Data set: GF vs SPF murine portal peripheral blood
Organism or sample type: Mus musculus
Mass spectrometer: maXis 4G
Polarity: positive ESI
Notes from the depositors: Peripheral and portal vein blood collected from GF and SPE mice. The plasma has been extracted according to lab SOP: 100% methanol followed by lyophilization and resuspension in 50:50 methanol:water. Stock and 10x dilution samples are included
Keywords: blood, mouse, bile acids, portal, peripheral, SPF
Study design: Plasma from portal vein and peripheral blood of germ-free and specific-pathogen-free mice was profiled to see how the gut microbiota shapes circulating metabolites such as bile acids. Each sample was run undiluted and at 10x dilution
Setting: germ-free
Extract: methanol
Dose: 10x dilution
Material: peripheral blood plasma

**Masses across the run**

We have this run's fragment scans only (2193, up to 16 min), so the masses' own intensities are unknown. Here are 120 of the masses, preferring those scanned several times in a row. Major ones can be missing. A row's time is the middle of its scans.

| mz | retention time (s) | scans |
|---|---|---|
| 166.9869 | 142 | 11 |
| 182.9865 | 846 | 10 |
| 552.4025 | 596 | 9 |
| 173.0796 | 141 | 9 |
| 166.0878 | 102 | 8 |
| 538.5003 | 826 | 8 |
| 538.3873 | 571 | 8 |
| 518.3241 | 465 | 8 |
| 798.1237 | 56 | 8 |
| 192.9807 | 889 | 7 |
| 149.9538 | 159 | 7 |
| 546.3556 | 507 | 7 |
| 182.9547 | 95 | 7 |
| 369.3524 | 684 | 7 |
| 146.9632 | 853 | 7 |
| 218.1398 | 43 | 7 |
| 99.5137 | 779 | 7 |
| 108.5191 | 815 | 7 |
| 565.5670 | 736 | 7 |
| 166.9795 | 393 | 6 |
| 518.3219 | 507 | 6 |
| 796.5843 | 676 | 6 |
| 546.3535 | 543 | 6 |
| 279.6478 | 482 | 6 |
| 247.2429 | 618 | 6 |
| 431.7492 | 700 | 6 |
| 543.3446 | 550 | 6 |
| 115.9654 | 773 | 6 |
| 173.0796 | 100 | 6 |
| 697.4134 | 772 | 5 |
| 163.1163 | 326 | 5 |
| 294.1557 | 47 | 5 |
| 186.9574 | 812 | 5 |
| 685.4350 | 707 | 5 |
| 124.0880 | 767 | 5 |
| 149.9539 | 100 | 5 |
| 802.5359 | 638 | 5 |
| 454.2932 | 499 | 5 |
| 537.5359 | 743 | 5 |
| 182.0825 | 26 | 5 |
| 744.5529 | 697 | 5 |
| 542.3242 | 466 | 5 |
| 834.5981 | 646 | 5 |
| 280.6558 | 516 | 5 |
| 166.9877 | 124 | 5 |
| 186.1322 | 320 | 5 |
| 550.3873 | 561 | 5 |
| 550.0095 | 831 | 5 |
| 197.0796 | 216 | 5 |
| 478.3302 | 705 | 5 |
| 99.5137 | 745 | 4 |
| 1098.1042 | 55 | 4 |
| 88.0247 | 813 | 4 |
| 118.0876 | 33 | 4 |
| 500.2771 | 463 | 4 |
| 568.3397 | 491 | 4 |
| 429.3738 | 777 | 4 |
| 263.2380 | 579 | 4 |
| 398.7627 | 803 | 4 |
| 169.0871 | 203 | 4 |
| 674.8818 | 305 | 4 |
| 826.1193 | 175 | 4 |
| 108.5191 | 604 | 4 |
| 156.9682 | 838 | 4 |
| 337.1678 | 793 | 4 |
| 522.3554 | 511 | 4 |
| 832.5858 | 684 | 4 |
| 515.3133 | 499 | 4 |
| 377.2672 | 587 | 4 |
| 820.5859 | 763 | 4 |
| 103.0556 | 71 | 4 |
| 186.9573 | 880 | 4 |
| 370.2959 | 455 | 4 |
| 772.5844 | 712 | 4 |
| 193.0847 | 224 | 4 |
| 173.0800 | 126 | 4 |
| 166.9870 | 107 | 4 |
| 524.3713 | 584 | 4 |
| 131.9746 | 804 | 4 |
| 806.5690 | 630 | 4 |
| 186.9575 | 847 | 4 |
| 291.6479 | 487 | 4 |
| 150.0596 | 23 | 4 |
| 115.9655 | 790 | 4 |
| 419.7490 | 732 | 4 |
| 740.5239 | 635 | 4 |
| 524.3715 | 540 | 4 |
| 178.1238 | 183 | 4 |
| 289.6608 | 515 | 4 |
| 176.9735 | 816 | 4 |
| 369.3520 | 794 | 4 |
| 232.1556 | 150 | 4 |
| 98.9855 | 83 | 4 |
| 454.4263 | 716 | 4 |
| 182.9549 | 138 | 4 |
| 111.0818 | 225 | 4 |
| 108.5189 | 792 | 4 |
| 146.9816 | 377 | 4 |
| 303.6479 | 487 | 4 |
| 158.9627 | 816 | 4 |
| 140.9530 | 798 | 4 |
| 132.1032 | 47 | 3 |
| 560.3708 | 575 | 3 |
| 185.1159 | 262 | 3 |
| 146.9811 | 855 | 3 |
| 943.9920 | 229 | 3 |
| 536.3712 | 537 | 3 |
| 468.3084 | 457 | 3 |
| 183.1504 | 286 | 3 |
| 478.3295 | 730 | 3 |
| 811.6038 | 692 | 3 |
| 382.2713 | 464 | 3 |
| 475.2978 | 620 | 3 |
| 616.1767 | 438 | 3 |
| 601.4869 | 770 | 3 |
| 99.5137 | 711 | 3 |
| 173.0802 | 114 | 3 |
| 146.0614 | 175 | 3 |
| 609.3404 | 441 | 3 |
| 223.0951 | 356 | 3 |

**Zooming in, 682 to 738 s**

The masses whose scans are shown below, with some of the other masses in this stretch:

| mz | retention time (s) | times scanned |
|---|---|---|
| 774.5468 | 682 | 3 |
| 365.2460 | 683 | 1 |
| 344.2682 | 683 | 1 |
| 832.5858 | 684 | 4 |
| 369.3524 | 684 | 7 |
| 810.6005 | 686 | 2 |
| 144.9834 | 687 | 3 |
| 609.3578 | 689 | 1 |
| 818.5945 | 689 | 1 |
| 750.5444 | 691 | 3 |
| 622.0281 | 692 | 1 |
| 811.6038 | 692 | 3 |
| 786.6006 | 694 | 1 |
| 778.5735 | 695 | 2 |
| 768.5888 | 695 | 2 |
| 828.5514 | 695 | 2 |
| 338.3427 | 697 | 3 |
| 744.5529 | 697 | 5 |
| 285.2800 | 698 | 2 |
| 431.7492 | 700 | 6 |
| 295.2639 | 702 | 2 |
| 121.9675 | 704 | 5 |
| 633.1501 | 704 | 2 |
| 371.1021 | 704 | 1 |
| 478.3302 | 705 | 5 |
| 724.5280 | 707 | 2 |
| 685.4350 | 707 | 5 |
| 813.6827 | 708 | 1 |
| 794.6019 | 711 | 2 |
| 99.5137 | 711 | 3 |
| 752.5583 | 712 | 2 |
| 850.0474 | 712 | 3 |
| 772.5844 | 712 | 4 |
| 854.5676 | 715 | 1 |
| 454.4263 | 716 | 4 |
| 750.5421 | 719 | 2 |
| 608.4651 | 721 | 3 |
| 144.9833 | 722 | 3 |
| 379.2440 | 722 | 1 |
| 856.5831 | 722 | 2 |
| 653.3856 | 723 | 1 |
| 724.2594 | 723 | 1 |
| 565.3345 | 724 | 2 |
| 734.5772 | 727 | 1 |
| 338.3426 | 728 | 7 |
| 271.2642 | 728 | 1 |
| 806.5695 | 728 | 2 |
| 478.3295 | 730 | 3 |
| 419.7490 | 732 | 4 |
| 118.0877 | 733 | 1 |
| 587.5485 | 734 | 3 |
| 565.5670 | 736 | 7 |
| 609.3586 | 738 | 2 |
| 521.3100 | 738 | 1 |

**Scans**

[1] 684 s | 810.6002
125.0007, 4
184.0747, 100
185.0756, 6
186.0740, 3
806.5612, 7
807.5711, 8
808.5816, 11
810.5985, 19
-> phosphatidylcholine; PC 38:4; C46H84NO8P; [M+H]+. Sum composition; the individual chains are not resolved.
Peaks: 125.0007 = C2H6O4P+; 184.0747 = C5H15NO4P+; 810.5985 = C46H85NO8P+ precursor

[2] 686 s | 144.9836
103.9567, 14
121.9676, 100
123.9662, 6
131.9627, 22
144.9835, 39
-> Reads as chromium adduct ion (CrC2H7NO3+). A better scan would help confirm this.

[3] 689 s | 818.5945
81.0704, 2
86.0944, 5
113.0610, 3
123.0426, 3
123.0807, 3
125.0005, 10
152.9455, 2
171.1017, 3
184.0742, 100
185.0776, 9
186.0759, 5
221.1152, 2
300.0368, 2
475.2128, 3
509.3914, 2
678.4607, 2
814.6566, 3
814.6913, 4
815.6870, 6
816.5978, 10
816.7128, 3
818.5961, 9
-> Ion C44H85NO10P+, likely [M+H]+ of C44H84NO10P; structure open. Likely class: Glycerophospholipids. A better scan would help confirm this.
Peaks: 125.0005 = C2H6O4P+; 184.0742 = C5H15NO4P+; 818.5961 = C44H85NO10P+ precursor

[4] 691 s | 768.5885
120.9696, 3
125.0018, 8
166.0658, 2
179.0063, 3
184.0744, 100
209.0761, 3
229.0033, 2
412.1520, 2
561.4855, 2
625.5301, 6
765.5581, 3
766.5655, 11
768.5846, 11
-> Lipid: PC O-36:4 (C44H82NO7P, [M+H]+).
Peaks: 125.0018 = C2H6O4P+; 184.0744 = C5H15NO4P+

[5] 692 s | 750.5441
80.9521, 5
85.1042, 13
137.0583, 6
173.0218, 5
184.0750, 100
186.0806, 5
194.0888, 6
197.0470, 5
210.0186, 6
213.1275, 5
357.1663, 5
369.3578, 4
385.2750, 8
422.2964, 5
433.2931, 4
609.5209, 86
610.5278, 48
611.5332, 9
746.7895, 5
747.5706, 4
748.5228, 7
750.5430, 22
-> Composition C43H77NO7P+; not identified further. Likely class: Glycerophospholipids.
Peaks: 173.0218 = C3H10O6P+; 184.0750 = C5H15NO4P+; 210.0186 = C5H9NO6P+; 213.1275 = C8H22O4P+; 750.5430 = C43H77NO7P+ precursor

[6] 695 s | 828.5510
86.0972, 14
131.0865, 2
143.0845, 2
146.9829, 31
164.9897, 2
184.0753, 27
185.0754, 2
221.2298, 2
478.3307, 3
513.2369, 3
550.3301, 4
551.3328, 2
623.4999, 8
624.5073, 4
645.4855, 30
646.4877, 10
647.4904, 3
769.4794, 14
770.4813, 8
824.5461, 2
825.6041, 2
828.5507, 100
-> Unknown.

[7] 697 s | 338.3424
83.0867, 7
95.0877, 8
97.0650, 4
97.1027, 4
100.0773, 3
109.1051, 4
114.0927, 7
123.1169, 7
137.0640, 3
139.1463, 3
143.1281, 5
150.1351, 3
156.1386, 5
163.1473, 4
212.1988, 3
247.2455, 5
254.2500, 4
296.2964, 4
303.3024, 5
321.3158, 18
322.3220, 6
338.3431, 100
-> Best ion formula, uncertain: C22H44NO+.

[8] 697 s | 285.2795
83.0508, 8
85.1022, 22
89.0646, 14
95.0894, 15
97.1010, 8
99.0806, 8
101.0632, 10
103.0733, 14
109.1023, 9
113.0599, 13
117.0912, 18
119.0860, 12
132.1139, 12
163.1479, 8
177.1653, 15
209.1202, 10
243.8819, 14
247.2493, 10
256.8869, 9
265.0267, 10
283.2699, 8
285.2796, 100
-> Composition C18H37O2+; not identified further.

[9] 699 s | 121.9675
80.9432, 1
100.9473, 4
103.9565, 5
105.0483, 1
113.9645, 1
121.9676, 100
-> Likely inorganic or metal-containing ion.

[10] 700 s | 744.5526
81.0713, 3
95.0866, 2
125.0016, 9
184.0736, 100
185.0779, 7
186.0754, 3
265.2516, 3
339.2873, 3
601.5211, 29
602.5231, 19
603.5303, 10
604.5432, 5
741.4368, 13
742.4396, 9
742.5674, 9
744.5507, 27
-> Composition C41H79NO8P+; not identified further. Likely class: Glycerophospholipids.
Peaks: 125.0016 = C2H6O4P+; 601.5211 = C39H69O4+

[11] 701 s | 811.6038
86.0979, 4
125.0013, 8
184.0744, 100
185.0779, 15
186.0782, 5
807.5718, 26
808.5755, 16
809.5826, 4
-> [M+H]+ of PC 38:4, C46H84NO8P. What was isolated is the M+1 isotope of that ion.

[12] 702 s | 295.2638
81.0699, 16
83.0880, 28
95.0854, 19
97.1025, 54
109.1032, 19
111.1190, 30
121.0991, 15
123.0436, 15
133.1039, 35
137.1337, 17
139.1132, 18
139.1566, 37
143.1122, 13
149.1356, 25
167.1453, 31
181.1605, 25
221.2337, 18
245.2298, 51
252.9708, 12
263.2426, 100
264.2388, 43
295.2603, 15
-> Composition C19H35O2+; not identified further. Some main peaks are unassigned, so the spectrum may be mixed.

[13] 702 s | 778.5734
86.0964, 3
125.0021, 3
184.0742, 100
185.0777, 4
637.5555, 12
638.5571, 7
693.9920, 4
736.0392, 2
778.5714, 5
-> Composition C45H81NO7P+; not identified further.
Peaks: 184.0742 = C5H15NO4P+; 778.5714 = C45H81NO7P+ precursor

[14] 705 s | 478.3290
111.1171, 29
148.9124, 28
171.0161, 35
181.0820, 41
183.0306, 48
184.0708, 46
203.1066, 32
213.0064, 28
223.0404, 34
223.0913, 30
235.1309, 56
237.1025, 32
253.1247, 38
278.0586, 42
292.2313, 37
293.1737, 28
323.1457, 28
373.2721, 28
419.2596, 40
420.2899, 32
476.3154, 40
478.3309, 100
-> Best ion formula, uncertain: C24H49NO6P+. A better scan would help confirm this.

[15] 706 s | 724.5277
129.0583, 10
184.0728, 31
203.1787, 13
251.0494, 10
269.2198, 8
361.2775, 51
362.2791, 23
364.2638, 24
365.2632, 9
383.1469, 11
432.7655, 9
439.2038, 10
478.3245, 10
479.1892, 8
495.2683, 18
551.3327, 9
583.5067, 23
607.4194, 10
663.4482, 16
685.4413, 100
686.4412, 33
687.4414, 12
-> Best ion formula, uncertain: C41H75NO7P+.

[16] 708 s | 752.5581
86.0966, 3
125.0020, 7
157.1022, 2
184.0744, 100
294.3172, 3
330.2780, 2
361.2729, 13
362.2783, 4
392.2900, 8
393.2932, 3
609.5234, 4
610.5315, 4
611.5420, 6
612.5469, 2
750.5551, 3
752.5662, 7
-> Best ion formula, uncertain: C43H79NO7P+. Likely class: Glycerophospholipids. A better scan would help confirm this.
Peaks: 184.0744 = C5H15NO4P+; 611.5420 = C41H71O3+; 752.5662 = C43H79NO7P+ precursor

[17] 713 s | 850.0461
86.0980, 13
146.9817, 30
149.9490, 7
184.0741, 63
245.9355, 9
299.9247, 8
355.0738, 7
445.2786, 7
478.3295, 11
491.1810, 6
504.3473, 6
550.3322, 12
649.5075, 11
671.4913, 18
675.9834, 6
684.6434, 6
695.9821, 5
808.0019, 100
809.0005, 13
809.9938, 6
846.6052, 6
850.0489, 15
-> Precursor loses C3H6 to 808.0019.

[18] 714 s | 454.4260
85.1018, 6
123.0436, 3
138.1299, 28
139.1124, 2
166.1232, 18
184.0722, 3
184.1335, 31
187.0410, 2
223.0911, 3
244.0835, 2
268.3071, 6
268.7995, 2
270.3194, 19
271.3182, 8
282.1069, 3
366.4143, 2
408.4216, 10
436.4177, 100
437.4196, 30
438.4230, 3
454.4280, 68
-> Composition C28H56NO3+; not identified further. A better scan would help confirm this.
Peaks: 85.1018 = C6H13+; 166.1232 = C10H16NO+; 408.4216 = C27H54NO+; 436.4177 = C28H54NO2+; 454.4280 = C28H56NO3+ precursor

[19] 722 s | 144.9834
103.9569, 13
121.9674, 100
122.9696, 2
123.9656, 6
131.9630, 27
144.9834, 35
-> Best ion formula, uncertain: C5H2N2NaS+. The call may need more than this one scan. Some main peaks are unassigned, so the spectrum may be mixed.

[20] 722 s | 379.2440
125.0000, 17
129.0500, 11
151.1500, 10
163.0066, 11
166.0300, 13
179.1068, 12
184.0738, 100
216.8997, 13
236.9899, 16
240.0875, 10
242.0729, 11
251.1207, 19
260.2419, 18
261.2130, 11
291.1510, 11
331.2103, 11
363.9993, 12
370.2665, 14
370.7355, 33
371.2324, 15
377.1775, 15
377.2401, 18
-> Unknown.

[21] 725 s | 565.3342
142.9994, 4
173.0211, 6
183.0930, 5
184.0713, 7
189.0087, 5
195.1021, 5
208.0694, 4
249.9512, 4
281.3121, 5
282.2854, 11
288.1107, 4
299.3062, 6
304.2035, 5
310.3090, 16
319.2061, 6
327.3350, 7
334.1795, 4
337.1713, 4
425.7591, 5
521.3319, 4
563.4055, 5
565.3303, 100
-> Not annotated.

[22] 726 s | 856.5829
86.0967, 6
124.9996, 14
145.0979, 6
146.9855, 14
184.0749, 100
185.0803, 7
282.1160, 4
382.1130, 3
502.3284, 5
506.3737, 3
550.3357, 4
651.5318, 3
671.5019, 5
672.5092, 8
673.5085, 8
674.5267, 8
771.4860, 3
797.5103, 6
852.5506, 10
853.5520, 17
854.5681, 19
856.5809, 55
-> Not annotated.

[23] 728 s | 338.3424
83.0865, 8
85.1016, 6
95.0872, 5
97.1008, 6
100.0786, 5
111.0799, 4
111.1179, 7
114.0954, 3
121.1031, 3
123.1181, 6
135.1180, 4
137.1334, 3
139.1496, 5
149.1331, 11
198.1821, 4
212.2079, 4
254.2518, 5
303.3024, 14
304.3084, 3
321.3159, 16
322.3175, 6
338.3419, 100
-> Not annotated.

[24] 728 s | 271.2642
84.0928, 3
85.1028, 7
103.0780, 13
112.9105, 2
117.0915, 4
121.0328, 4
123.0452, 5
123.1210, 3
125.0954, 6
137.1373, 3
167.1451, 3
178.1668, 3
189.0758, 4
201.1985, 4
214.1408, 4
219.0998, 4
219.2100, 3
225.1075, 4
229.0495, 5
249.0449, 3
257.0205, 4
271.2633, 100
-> Unassigned.

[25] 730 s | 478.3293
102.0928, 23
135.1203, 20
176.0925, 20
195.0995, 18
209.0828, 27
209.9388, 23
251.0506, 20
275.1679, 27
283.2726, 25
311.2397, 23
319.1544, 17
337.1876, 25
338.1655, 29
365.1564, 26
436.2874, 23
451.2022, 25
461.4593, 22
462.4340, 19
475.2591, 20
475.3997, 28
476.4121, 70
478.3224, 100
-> Best ion formula, uncertain: C24H49NO6P+. A better scan would help confirm this.

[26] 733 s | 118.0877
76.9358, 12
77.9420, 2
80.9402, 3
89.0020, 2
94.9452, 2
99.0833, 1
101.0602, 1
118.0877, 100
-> Best ion formula, uncertain: C5H12NO2+.

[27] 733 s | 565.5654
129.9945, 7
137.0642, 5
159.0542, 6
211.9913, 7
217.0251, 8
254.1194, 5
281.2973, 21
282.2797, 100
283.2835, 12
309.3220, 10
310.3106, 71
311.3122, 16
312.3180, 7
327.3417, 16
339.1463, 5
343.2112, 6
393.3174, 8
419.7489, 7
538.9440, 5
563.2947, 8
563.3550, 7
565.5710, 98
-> Composition C36H73N2O2+; not identified further. A better scan would help confirm this.

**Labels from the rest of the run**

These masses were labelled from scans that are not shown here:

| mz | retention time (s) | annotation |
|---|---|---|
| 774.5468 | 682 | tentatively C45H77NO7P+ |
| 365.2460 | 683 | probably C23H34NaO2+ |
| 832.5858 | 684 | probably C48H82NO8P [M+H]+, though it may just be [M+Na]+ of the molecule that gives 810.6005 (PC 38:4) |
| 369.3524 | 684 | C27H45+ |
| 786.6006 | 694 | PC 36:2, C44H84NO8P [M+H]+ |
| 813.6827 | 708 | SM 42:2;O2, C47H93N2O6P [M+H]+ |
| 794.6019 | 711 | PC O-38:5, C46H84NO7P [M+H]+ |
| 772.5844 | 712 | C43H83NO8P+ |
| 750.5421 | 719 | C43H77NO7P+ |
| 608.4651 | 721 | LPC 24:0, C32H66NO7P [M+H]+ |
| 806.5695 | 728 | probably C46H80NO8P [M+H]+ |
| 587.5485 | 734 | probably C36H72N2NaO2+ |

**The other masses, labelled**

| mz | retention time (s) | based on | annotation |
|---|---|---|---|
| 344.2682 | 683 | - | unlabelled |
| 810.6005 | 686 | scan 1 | PC 38:4, C46H84NO8P [M+H]+ |
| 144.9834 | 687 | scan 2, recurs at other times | probably a chromium adduct ion (perhaps background, or a peak's tail) |
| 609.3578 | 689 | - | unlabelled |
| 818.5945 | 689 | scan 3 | probably C44H84NO10P [M+H]+ |
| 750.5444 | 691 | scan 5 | C43H77NO7P+ |
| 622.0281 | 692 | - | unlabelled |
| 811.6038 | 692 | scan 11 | perhaps an isotope peak of C46H85NO8P+ |
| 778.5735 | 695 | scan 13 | C45H81NO7P+ |
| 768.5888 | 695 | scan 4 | PC O-36:4, C44H82NO7P [M+H]+ |
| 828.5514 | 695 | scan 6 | unlabelled |
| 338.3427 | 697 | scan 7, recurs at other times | tentatively C22H44NO+ (perhaps background, or a peak's tail) |
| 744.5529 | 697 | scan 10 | C41H79NO8P+ |
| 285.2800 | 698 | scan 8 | probably C18H37O2+ |
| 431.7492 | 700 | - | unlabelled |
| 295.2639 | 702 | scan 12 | probably C19H35O2+ (the spectrum may be mixed) |
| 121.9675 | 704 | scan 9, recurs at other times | probably an inorganic or metal-containing ion (perhaps background, or a peak's tail) |
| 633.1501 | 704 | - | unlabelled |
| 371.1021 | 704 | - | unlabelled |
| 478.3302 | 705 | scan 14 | tentatively C24H49NO6P+ |
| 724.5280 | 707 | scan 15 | tentatively C41H75NO7P+ |
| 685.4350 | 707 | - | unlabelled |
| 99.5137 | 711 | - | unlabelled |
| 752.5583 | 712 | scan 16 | tentatively C43H79NO7P+ |
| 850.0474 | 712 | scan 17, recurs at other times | unlabelled (perhaps background, or a peak's tail) |
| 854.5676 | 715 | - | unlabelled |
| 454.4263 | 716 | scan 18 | probably C28H56NO3+ |
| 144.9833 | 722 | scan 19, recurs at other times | tentatively C5H2N2NaS+ (the spectrum may be mixed) (perhaps background, or a peak's tail) |
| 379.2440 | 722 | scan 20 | unlabelled |
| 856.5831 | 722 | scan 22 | unlabelled |
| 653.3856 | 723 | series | likely a PEG-type polymer or detergent, one of a series 44.026 Da apart in neutral mass |
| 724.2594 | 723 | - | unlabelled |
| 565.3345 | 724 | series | likely a PEG-type polymer or detergent, one of a series 44.026 Da apart in neutral mass |
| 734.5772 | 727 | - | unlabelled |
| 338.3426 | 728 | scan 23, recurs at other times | unlabelled (perhaps background, or a peak's tail) |
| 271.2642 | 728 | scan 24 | unlabelled |
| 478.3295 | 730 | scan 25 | tentatively C24H49NO6P+ |
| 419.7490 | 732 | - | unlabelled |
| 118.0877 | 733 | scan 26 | tentatively C5H12NO2+ |
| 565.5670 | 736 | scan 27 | probably C36H73N2O2+ |
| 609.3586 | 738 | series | likely a PEG-type polymer or detergent, one of a series 44.026 Da apart in neutral mass |
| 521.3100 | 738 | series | likely a PEG-type polymer or detergent, one of a series 44.026 Da apart in neutral mass |